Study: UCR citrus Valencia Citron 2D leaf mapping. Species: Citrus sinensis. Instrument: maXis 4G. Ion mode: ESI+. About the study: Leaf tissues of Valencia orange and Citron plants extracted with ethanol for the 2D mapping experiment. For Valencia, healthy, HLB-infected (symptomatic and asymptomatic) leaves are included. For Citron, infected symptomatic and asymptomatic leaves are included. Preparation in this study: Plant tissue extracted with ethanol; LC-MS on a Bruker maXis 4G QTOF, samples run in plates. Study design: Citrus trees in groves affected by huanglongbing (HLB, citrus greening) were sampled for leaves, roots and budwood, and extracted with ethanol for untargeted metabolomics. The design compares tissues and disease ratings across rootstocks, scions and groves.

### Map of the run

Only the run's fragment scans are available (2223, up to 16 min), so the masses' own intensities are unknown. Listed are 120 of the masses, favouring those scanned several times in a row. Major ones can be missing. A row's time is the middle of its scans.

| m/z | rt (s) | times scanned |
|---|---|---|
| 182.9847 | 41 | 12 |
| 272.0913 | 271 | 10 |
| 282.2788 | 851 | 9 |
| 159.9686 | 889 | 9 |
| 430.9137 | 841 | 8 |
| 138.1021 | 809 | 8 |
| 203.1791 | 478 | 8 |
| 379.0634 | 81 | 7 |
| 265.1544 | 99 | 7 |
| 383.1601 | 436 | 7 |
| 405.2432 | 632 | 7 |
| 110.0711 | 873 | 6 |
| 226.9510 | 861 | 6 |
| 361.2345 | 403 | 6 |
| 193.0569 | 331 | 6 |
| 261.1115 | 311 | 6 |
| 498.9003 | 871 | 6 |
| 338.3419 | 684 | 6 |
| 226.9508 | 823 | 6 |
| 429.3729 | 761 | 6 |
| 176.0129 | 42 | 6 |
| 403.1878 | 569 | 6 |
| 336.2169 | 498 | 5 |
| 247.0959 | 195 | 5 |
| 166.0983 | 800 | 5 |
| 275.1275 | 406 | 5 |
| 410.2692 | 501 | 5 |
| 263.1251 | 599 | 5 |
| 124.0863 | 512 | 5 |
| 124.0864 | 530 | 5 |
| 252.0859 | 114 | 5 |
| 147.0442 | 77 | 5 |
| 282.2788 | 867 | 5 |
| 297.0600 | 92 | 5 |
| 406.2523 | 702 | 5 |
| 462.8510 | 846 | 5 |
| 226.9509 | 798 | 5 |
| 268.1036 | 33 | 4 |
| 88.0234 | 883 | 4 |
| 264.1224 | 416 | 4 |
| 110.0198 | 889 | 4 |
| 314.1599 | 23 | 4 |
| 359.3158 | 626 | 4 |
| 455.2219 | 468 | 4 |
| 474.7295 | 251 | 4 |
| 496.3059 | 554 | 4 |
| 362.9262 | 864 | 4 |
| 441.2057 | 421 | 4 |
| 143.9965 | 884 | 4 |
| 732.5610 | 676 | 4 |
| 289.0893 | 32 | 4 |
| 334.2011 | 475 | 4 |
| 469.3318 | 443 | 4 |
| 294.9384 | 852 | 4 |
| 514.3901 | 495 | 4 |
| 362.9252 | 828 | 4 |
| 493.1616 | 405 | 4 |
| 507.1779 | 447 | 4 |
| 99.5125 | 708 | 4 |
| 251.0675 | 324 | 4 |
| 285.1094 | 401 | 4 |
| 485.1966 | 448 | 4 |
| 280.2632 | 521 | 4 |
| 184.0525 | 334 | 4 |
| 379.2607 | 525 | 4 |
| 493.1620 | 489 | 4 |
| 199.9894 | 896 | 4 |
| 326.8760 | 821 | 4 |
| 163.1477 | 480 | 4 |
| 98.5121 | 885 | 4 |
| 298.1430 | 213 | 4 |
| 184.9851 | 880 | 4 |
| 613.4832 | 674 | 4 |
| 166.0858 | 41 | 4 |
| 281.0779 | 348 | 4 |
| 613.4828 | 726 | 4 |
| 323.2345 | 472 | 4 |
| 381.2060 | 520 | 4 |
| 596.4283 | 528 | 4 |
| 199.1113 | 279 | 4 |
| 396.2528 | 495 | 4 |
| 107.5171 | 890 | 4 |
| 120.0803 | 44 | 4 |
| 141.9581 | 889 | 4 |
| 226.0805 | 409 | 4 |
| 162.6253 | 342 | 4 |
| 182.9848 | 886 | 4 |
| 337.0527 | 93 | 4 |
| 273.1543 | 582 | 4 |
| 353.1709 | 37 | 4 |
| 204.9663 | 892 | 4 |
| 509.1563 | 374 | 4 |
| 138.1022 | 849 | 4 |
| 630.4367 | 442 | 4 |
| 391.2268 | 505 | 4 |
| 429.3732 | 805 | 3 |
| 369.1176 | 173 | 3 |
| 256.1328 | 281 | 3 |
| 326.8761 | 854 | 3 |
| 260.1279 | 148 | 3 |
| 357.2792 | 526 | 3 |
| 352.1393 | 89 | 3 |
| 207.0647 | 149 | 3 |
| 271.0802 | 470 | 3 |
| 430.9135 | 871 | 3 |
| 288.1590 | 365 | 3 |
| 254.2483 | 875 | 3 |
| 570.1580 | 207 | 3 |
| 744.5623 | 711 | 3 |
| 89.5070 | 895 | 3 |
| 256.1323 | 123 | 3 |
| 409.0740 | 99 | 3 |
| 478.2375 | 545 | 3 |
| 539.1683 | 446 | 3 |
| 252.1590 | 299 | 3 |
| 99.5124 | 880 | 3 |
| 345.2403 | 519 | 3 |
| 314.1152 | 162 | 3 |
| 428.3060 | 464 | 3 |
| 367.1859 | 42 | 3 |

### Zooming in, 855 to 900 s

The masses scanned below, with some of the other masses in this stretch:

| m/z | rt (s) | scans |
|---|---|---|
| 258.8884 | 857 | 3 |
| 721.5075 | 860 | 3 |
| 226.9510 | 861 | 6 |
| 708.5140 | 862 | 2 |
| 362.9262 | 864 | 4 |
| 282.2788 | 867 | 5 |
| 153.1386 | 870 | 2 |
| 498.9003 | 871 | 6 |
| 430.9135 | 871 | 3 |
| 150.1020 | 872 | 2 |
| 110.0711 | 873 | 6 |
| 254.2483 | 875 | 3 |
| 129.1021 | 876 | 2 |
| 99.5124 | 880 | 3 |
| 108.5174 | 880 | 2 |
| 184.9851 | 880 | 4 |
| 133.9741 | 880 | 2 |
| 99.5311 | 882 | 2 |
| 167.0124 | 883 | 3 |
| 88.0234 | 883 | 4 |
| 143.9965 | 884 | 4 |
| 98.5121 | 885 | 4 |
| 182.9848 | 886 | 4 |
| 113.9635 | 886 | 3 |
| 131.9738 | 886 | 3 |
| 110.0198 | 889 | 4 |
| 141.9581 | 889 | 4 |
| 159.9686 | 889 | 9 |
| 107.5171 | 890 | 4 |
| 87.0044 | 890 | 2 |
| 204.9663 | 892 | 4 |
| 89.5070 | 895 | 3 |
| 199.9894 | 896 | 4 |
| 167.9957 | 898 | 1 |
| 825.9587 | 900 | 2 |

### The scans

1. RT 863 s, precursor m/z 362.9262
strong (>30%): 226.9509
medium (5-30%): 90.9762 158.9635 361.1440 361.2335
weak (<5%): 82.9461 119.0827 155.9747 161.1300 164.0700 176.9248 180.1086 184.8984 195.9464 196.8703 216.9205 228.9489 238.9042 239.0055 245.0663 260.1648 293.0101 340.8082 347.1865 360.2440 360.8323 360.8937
Likely salt cluster ion. Estimated probability 0.80.

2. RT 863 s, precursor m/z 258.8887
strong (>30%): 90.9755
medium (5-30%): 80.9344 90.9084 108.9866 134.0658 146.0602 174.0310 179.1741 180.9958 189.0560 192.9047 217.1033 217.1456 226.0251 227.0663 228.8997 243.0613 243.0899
Probably not a sample metabolite as such: salt cluster ion, CH5O4Cl2Na3K+. This scan alone may not settle the call. Estimated probability 0.94.

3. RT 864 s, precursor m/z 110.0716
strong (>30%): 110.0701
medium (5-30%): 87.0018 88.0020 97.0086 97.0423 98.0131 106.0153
Tentative composition C5H8N3+. This scan alone may not settle the call.

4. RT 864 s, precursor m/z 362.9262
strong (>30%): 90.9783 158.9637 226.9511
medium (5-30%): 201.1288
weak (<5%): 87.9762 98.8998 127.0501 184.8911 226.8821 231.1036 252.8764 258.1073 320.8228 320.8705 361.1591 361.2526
Likely salt cluster ion. Estimated probability 0.80.

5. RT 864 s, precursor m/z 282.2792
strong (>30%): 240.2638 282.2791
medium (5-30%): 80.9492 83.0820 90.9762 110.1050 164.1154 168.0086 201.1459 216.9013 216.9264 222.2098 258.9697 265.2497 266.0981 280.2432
Tentative composition C18H36NO+.

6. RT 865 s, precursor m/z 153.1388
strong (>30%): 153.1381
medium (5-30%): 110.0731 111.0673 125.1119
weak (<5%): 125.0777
Tentative composition C9H17N2+. This scan alone may not settle the call.

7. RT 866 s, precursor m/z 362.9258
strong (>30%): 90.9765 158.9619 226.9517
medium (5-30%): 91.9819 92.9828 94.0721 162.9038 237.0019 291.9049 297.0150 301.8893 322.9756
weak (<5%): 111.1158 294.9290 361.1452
Likely salt cluster ion. Estimated probability 0.80.

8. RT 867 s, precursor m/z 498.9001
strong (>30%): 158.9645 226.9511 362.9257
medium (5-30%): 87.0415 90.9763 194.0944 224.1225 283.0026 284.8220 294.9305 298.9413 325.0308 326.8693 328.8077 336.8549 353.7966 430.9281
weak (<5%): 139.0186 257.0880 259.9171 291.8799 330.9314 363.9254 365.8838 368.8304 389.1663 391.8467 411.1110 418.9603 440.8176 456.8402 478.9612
Likely salt cluster ion. Estimated probability 0.80.

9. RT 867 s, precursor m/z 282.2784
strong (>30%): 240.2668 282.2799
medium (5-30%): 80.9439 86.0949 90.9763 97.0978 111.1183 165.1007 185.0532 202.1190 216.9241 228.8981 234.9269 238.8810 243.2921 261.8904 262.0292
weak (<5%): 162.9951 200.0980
Ion C18H36NO+, likely [M+H]+ of C18H35NO; structure open.

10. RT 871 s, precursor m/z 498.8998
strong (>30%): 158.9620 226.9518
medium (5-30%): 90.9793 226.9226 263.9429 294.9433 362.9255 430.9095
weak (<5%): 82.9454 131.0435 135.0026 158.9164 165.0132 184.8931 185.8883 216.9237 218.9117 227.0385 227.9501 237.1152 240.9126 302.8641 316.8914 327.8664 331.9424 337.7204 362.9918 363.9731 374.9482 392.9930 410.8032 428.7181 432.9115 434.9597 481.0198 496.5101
Likely salt cluster ion. Estimated probability 0.80.

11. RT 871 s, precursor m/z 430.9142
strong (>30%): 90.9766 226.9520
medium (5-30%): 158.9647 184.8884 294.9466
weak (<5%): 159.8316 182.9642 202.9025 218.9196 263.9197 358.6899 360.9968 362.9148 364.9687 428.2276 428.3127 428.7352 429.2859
Likely salt cluster ion. Estimated probability 0.80.

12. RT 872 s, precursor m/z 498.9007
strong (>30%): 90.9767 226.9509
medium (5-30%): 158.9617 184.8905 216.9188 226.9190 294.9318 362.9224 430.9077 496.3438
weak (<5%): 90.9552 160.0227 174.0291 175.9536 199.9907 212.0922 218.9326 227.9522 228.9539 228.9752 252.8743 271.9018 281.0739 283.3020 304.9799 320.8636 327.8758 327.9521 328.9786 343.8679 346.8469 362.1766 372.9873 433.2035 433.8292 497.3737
Likely salt cluster ion. Estimated probability 0.80.

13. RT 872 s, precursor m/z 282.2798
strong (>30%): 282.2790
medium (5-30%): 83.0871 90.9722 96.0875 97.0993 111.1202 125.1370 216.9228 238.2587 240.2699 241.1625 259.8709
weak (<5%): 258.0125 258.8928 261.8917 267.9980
The ion is C18H36NO+. This scan alone may not settle the call.

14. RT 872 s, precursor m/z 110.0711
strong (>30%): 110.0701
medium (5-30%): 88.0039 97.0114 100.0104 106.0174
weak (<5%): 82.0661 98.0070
Ion C5H8N3+, likely [M+H]+ of C5H7N3; structure open.

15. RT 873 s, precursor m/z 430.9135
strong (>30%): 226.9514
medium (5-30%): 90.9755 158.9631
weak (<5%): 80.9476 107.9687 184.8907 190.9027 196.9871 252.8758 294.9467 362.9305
Likely salt cluster ion. Estimated probability 0.80.

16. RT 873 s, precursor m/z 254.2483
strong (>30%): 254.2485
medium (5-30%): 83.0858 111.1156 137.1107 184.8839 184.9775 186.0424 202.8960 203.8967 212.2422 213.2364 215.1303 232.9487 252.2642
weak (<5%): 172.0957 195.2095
Tentative composition C16H32NO+. This scan alone may not settle the call.

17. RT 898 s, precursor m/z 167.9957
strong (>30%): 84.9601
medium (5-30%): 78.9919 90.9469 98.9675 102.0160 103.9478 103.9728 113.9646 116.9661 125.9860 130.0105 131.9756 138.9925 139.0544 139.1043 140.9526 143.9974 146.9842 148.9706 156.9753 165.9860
Likely inorganic or metal-containing ion. Estimated probability 0.65.

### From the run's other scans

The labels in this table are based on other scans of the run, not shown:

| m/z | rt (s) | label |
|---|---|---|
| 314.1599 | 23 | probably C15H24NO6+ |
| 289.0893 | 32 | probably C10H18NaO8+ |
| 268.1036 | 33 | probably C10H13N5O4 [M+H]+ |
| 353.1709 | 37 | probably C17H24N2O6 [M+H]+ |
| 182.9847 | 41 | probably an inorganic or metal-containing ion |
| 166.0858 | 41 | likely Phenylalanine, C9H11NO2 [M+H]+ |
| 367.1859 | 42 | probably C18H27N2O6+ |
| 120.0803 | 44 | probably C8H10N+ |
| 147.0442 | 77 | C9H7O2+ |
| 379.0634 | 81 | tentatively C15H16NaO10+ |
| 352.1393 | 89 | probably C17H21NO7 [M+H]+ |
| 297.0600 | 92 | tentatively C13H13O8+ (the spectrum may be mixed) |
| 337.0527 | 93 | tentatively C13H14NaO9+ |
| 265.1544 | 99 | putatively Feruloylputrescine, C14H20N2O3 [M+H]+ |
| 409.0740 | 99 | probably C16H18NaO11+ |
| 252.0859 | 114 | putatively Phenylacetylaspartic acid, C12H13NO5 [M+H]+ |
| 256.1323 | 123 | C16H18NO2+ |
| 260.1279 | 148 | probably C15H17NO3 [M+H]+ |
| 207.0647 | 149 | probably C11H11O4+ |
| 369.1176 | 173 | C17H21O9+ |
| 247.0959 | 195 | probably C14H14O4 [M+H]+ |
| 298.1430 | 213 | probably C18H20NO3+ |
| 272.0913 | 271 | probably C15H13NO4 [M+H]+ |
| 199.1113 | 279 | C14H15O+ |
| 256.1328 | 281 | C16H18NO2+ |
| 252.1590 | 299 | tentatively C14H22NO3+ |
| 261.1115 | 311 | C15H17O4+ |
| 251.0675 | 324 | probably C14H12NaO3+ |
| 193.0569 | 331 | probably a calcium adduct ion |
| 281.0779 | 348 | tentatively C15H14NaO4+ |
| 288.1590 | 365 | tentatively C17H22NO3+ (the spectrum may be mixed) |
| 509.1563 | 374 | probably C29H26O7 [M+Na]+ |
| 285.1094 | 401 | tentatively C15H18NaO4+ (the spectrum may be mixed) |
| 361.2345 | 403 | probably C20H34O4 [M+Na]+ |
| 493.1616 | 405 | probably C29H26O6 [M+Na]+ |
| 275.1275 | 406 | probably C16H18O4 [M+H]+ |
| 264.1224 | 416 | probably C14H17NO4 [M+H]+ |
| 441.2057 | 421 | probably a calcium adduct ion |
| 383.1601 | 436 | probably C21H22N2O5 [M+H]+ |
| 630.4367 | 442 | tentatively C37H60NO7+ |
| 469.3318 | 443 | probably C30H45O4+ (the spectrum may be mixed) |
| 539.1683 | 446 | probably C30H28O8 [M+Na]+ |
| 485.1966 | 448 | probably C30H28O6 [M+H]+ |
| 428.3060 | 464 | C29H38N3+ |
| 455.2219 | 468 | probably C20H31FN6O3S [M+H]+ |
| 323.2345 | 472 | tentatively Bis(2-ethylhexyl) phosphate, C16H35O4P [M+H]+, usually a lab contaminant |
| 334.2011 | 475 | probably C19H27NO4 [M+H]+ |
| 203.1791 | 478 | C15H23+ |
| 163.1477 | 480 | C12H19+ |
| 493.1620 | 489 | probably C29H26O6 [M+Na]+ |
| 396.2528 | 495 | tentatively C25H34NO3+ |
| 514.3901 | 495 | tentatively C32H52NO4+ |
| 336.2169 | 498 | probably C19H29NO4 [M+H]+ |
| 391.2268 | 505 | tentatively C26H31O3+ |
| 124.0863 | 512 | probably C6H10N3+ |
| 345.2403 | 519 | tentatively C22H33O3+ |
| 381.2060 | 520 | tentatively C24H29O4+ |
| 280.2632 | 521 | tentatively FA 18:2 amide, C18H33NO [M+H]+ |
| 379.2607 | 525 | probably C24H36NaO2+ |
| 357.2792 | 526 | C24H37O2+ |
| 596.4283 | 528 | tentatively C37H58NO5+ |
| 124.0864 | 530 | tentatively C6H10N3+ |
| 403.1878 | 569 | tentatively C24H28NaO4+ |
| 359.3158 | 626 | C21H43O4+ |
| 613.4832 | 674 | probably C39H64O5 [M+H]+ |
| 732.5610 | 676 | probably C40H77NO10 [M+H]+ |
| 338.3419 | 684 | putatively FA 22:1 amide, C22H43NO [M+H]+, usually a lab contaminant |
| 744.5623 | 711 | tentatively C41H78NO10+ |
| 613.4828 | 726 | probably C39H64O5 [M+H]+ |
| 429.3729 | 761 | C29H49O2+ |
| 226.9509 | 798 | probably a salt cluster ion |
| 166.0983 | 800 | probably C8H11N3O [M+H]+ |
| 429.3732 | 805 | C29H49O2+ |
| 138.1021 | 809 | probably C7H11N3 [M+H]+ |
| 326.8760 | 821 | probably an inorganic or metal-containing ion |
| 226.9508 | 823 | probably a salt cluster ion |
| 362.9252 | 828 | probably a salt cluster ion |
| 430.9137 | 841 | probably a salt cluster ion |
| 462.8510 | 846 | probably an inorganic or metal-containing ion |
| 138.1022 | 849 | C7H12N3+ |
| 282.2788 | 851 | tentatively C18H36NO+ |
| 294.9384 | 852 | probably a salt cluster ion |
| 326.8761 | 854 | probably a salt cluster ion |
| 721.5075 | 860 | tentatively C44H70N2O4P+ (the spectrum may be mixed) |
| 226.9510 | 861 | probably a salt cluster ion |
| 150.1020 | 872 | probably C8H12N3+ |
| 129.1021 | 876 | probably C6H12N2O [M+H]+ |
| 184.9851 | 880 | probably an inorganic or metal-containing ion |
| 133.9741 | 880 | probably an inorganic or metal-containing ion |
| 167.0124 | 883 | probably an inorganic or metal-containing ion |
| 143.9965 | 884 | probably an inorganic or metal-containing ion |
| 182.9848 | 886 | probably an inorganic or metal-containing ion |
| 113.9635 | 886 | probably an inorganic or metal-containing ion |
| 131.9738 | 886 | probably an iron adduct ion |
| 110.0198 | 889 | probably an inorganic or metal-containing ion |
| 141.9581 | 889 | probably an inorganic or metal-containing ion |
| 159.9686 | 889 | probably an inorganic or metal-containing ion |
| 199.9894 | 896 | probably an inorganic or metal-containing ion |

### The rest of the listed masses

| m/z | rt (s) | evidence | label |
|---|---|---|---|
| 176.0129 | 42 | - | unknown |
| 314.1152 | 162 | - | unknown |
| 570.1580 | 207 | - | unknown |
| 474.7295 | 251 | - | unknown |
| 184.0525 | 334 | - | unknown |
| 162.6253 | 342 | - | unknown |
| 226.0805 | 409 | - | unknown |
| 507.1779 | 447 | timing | probably [M+Na]+ of the molecule that gives 485.1966 (C30H28O6) |
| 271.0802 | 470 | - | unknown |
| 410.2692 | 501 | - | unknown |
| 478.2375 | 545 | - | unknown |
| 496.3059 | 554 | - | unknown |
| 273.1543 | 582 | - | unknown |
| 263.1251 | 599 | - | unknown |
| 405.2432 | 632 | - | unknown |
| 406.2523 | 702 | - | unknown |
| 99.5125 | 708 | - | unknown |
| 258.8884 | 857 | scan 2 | probably a salt cluster ion |
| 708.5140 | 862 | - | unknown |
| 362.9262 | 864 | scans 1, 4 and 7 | probably a salt cluster ion |
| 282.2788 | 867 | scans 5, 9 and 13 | probably C18H35NO [M+H]+ |
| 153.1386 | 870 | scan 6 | tentatively C9H17N2+ |
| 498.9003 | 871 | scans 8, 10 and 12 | probably a salt cluster ion |
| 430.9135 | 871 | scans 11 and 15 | probably a salt cluster ion |
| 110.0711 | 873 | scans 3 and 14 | probably C5H7N3 [M+H]+ |
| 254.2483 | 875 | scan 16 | tentatively C16H32NO+ |
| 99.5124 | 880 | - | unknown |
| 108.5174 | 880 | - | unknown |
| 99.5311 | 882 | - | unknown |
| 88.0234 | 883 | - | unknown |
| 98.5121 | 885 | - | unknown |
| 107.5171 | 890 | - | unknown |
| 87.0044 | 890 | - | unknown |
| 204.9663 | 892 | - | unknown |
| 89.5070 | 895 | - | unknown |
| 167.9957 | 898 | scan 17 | probably an inorganic or metal-containing ion |
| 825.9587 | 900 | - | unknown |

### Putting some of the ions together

- At 448 s, 2 masses probably come from one molecule, C30H28O6: 485.1966 [M+H]+ and 507.1779 [M+Na]+.